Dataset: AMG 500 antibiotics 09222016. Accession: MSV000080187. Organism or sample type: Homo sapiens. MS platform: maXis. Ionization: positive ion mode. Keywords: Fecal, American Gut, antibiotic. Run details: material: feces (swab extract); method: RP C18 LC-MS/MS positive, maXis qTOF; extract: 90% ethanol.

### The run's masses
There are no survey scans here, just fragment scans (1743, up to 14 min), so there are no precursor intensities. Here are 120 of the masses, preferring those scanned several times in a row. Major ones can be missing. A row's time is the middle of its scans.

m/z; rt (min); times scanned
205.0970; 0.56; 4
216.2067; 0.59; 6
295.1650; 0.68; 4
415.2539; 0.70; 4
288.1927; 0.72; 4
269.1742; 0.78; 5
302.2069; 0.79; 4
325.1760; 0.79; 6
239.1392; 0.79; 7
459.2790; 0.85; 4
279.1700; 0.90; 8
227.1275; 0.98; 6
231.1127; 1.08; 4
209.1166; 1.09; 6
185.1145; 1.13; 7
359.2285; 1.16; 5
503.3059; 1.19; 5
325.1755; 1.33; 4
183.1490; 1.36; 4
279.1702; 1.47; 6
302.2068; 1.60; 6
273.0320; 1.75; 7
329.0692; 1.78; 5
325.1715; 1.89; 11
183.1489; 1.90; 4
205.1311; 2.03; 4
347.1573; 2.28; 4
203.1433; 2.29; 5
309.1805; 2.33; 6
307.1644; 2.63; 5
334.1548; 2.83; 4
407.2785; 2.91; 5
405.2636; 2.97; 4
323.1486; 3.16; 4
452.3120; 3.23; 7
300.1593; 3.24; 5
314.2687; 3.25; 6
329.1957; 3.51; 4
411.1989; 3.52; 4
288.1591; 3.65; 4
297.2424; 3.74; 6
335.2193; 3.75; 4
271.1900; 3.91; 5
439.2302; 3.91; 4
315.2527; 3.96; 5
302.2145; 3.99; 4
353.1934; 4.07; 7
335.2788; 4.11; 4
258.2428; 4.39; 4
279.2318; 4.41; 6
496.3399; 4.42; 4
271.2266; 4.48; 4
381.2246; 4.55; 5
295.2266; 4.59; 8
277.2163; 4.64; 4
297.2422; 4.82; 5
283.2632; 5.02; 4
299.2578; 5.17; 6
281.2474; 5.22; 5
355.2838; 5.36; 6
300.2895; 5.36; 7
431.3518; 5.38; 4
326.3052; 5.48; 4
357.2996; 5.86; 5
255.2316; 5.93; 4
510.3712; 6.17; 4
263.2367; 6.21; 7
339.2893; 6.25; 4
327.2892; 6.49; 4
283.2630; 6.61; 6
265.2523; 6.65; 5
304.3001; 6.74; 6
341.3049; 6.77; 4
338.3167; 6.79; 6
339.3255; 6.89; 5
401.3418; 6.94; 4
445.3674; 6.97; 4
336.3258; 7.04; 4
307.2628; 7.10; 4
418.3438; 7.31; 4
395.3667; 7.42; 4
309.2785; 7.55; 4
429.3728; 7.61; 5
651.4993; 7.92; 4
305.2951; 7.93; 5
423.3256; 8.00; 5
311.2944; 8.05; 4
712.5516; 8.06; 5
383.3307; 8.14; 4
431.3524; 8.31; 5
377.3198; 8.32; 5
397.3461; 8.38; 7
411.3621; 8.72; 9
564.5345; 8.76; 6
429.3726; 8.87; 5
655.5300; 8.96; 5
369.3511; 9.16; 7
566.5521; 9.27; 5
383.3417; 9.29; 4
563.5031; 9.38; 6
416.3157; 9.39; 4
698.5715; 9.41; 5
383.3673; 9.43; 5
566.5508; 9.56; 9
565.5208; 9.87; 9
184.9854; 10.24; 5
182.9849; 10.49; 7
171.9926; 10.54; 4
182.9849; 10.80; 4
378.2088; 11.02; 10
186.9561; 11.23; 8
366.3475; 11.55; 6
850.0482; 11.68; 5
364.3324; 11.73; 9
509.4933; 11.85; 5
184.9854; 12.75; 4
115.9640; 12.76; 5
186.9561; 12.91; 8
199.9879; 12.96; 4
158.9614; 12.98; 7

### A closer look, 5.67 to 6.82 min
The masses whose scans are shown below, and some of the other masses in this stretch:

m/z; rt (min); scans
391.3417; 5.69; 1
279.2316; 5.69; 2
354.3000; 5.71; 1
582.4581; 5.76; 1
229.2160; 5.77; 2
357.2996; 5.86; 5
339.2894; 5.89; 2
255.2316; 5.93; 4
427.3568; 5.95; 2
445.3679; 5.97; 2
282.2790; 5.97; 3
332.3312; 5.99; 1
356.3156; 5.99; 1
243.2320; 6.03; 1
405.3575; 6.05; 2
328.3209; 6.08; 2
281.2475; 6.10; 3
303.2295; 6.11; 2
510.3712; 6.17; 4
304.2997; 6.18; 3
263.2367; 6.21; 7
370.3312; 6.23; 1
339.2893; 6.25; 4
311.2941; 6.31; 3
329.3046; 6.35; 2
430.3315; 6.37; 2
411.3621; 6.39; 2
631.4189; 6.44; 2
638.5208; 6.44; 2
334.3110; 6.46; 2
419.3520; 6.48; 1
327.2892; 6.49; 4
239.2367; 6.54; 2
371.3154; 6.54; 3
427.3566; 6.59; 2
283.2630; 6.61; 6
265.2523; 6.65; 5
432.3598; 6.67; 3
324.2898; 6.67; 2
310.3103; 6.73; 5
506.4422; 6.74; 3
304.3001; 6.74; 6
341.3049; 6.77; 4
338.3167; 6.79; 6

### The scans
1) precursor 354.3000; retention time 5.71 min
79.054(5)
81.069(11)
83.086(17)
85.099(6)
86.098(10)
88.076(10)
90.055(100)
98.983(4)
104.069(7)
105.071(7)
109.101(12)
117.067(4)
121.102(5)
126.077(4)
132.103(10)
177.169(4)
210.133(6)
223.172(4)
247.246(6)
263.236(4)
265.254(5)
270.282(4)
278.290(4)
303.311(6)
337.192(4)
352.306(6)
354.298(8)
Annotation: Likely formula C21H39NO3 ([M+H]+, ion C21H40NO3+). Confidence 0.81. Class: Carboxylic acids and derivatives.
Candidates for C21H41NO4 [M+H-H2O]+, with the chance of each: 2-(12-hydroxyoctadecanoylamino)propanoic acid, CCCCCCC(O)CCCCCCCCCCC(=O)NC(C)C(=O)O (19%); not listed (81%)
Assigned peaks: 79.054 C6H7+; 81.069 C6H9+; 83.086 C6H11+; 88.076 C4H10NO+; 90.055 C3H8NO2+; 105.071 C8H9+; 109.101 C8H13+; 121.102 C9H13+; 354.298 C21H40NO3+ (precursor)

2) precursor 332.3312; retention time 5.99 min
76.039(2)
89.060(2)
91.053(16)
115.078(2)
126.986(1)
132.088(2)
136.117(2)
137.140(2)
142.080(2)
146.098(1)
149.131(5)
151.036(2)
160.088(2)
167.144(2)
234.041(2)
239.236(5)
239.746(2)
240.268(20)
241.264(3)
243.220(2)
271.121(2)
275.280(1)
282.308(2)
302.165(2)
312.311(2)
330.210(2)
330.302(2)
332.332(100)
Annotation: [M]+ of C23H42N; a weak lead is Benzyl-dimethyl-tetradecylammonium, CCCCCCCCCCCCCC[N+](C)(C)Cc1ccccc1 or something close to it. Confidence 0.56. Class: Benzene and substituted derivatives.
Assigned peaks: 91.053 C7H7+; 240.268 C16H34N+ loss of C7H8; 332.332 C23H42N+ (precursor)

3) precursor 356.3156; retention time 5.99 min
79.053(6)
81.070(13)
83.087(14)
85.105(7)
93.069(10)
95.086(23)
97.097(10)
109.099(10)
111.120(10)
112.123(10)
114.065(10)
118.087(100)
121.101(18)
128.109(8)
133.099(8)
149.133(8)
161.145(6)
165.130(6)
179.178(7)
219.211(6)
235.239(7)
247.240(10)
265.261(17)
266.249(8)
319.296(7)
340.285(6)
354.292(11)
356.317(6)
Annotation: [M+H]+ of C21H41NO3; a weak lead is N-Palmitoyl valine, CCCCCCCCCCCCCCCC(=O)NC(C(=O)O)C(C)C or something close to it. Confidence 0.58. Class: Carboxylic acids and derivatives.
Assigned peaks: 79.053 C6H7+; 81.070 C6H9+; 93.069 C7H9+; 95.086 C7H11+; 118.087 C5H12NO2+; 121.101 C9H13+; 149.133 C11H17+; 340.285 C20H38NO3+ loss of CH4; 356.317 C21H42NO3+ (precursor)

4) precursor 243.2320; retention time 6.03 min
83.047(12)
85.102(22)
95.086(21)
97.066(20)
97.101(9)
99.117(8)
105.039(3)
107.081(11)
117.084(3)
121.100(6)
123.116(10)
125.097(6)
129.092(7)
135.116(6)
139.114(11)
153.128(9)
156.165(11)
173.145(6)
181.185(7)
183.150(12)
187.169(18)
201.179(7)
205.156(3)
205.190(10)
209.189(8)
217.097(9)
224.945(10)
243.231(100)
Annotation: Best ion formula, uncertain: C15H31O2+.

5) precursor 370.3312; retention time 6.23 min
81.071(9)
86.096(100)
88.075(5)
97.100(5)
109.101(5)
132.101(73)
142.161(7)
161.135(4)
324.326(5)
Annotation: Likely Leu-C16:0, CCCCCCCCCCCCCCCC(=O)NC(CC(C)C)C(=O)O or a close isomer (C22H43NO3, [M+H]+). Confidence 0.76. Class: Carboxylic acids and derivatives.
Candidates for C22H43NO3 [M+H]+, with the chance of each: Leu-C16:0, CCCCCCCCCCCCCCCC(=O)NC(CC(C)C)C(=O)O (48%); N-Palmitoyl isoleucine, CCCCCCCCCCCCCCCC(=O)NC(C(=O)O)C(C)CC (3%); not listed (49%)
Assigned peaks: 86.096 C5H12N+; 88.075 C4H10NO+; 97.100 C7H13+; 109.101 C8H13+; 132.101 C6H14NO2+; 324.326 C21H42NO+ loss of CH2O2

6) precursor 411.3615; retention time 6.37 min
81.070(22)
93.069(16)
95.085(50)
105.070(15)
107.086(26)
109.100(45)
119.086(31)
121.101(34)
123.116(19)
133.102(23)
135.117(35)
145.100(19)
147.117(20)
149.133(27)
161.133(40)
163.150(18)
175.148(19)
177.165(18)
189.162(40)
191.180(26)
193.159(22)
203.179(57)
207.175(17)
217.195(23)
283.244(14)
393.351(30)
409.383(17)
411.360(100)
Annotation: Ion formula C29H47O+; adduct and structure open. Confidence 1.00. Class: Prenol lipids.
Assigned peaks: 81.070 C6H9+; 93.069 C7H9+; 95.085 C7H11+; 105.070 C8H9+; 107.086 C8H11+; 109.100 C8H13+; 119.086 C9H11+; 121.101 C9H13+; 135.117 C10H15+; 145.100 C11H13+; 147.117 C11H15+; 149.133 C11H17+; 161.133 C12H17+; 175.148 C13H19+; 177.165 C13H21+; 191.180 C14H23+; 193.159 C13H21O+; 203.179 C15H23+; 207.175 C14H23O+; 217.195 C16H25+; 393.351 C29H45+ loss of H2O; 411.360 C29H47O+ (precursor)

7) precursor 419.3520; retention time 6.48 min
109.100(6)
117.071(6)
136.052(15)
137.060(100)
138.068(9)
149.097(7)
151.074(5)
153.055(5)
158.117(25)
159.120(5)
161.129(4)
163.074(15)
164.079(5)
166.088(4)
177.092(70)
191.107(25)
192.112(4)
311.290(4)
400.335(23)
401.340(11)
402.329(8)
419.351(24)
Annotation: Likely formula C27H46O3 ([M+H]+, ion C27H47O3+). Confidence 0.91. Class: Prenol lipids.
Candidates for C27H46O3 [M+H]+, with the chance of each: Cc1cc(O)cc2c1OC(C)(CCCC(C)CCCC(C)CCCC(C)CO)CC2 (49%); not listed (51%)
Assigned peaks: 109.100 C8H13+; 136.052 C8H8O2+•; 137.060 C8H9O2+; 153.055 C8H9O3+; 177.092 C11H13O2+; 191.107 C12H15O2+; 400.335 C27H44O2+•; 419.351 C27H47O3+ (precursor)

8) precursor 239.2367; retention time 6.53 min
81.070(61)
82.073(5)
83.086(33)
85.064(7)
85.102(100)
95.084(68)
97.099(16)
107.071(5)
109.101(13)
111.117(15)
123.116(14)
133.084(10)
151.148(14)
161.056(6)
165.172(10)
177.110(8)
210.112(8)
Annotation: Ion formula C16H31O+; adduct and structure open. Confidence 1.00.
Candidates for C16H32O2 [M+H-H2O]+, with the chance of each: Palmitic acid, CCCCCCCCCCCCCCCC(=O)O (35%); 2,3-dimethyltetradecanoic acid, CCCCCCCCCCCC(C)C(C)C(=O)O (6%); not listed (59%)
Assigned peaks: 81.070 C6H9+; 83.086 C6H11+; 85.102 C6H13+; 109.101 C8H13+; 111.117 C8H15+; 123.116 C9H15+; 151.148 C11H19+ loss of C5H12O

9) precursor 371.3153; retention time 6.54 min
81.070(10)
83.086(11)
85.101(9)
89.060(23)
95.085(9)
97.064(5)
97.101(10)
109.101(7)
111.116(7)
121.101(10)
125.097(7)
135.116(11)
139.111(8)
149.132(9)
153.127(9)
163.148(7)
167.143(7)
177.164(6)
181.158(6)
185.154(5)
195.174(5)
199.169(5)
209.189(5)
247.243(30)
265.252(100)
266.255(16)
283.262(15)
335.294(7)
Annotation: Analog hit: MG 18:1 | [M+H]+ | delta +14.0157 | +CH2. So [M+H]+ of C22H42O4. Likely change: one more CH2 (methylated form or homolog). The link is tentative.
Assigned peaks: 81.070 C6H9+; 83.086 C6H11+; 85.101 C6H13+; 95.085 C7H11+; 97.064 C6H9O+; 97.101 C7H13+; 109.101 C8H13+; 111.116 C8H15+; 121.101 C9H13+; 125.097 C8H13O+; 135.116 C10H15+; 139.111 C9H15O+; 149.132 C11H17+; 153.127 C10H17O+; 163.148 C12H19+; 167.143 C11H19O+; 177.164 C13H21+; 181.158 C12H21O+; 185.154 C11H21O2+; 195.174 C13H23O+; 199.169 C12H23O2+; 209.189 C14H25O+; 265.252 C18H33O+; 283.262 C18H35O2+ loss of C4H8O2

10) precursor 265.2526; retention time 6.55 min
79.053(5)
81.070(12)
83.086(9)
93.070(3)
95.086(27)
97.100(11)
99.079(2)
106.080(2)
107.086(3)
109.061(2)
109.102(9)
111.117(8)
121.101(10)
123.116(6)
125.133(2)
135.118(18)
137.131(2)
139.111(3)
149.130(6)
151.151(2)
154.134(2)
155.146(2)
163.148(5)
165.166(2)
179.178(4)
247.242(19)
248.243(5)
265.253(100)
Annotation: Ion formula C18H33O+; adduct and structure open. A better scan would help confirm this. Confidence 0.98.
Assigned peaks: 81.070 C6H9+; 83.086 C6H11+; 93.070 C7H9+; 95.086 C7H11+; 109.102 C8H13+; 111.117 C8H15+; 121.101 C9H13+; 123.116 C9H15+; 125.133 C9H17+; 163.148 C12H19+; 247.242 C18H31+ loss of H2O; 265.253 C18H33O+ (precursor)

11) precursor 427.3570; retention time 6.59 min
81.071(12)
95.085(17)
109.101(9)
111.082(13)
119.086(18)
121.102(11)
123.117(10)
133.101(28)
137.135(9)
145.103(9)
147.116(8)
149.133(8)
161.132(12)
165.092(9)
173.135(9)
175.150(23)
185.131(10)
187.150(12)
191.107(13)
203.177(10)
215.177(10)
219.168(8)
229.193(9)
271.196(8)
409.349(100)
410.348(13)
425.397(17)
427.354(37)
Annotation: Best ion formula, uncertain: C29H47O2+.

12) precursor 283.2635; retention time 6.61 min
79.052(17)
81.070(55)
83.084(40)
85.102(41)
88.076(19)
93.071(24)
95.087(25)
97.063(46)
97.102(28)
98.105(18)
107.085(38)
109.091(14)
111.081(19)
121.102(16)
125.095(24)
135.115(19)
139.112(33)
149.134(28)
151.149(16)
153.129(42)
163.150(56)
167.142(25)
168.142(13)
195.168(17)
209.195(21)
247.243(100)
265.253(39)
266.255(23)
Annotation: Ion formula C18H35O2+; adduct and structure open.

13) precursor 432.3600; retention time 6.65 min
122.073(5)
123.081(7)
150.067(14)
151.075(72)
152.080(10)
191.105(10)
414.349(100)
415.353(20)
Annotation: Precursor loses H2O to 414.349. Fragments with one fitting formula: 123.081 C8H11O+. Candidate ion formulas, none certain: C24H51NO3P+, score 0.25.

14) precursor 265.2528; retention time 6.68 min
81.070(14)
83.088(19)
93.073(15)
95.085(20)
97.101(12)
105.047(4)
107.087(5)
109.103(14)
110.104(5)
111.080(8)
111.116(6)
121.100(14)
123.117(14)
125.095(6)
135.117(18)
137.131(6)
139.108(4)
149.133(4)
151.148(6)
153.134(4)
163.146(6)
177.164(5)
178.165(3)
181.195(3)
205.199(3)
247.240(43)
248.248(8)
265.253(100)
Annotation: Ion formula C18H33O+; adduct and structure open. A better scan would help confirm this.

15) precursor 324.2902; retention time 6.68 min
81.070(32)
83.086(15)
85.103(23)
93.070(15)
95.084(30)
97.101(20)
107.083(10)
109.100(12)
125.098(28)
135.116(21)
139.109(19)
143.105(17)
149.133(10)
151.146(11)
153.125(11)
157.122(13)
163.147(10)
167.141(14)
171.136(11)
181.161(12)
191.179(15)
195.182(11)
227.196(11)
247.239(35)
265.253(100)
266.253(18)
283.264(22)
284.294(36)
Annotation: Ion formula C20H38NO2+; adduct and structure open. A better scan would help confirm this.

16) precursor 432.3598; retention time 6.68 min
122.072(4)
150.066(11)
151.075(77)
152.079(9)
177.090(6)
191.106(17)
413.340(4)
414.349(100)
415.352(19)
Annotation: Precursor loses H2O to 414.349. Fragments with one fitting formula: 151.075 C9H11O2+. Candidate ion formulas, none certain: C24H51NO3P+, score 0.21.

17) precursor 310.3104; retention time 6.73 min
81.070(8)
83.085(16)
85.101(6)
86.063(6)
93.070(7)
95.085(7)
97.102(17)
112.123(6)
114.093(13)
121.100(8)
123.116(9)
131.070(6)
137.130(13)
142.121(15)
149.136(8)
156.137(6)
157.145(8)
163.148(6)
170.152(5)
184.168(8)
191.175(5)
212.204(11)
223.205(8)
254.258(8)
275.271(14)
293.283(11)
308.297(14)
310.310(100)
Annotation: A weak lead: FA 20:1 amide, C20H39NO, [M+H]+.

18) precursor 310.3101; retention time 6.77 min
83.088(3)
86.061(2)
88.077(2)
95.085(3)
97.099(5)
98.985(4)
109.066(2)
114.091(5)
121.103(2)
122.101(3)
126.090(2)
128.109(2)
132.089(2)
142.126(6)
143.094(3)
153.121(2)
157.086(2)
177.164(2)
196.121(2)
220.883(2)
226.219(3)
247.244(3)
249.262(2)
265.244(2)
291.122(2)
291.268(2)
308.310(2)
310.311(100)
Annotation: Best ion formula, uncertain: C20H40NO+.

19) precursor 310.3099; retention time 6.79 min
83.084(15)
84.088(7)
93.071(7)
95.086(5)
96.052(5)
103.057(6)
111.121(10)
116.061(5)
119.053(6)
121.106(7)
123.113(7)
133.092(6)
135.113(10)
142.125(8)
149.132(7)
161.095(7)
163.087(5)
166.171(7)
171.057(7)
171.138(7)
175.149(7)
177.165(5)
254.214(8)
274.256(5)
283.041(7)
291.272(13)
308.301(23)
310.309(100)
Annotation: Ion formula C20H40NO+; adduct and structure open. A better scan would help confirm this.

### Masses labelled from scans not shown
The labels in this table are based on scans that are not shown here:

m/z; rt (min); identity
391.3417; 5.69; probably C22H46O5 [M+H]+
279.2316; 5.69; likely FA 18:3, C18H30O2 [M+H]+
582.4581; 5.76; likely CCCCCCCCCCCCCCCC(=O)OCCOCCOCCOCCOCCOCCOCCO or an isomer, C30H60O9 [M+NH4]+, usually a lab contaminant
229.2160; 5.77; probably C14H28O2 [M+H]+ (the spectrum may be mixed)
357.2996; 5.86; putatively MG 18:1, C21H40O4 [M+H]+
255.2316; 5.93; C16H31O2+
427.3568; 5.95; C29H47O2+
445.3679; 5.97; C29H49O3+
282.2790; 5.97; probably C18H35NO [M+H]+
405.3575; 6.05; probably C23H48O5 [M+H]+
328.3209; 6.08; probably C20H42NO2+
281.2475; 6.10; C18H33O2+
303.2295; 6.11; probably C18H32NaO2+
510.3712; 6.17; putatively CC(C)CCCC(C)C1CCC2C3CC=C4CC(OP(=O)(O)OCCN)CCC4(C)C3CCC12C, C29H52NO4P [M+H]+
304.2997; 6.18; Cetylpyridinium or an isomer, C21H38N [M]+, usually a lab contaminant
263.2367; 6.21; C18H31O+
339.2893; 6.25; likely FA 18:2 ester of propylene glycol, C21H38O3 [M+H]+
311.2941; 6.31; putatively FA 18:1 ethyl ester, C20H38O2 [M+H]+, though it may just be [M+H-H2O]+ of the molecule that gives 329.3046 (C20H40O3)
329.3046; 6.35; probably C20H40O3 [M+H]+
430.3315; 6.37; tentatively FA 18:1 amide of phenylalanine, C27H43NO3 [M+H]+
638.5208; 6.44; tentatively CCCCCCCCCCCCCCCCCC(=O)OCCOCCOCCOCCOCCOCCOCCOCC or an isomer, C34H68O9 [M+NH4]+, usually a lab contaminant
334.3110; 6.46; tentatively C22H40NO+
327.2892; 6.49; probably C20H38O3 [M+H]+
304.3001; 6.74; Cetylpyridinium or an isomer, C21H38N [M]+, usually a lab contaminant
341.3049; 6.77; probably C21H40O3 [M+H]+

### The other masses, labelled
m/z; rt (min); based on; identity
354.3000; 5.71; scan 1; probably C21H39NO3 [M+H]+
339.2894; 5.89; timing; probably [M+H-H2O]+ of the molecule that gives 357.2996 (putatively MG 18:1)
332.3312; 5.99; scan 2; tentatively Benzyl-dimethyl-tetradecylammonium or an isomer, C23H42N [M]+, usually a lab contaminant
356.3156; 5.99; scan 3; tentatively N-Palmitoyl valine or an isomer, C21H41NO3 [M+H]+
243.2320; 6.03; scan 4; tentatively C15H31O2+
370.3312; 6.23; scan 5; likely Leu-C16:0 or an isomer, C22H43NO3 [M+H]+
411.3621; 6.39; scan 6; C29H47O+
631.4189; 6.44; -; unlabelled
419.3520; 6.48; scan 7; probably C27H46O3 [M+H]+
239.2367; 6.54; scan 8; C16H31O+
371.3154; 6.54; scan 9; probably C22H42O4 [M+H]+
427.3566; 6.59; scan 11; tentatively C29H47O2+
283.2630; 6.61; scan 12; probably C18H35O2+
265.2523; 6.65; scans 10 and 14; probably C18H33O+
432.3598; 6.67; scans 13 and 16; unlabelled
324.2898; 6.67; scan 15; probably C20H38NO2+
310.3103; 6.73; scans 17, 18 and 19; tentatively FA 20:1 amide, C20H39NO [M+H]+
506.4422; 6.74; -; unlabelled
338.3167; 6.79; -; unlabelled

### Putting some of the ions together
- At 5.86 min, 2 masses probably come from one molecule, putatively MG 18:1 (C21H40O4): 357.2996 [M+H]+ and 339.2894 [M+H-H2O]+.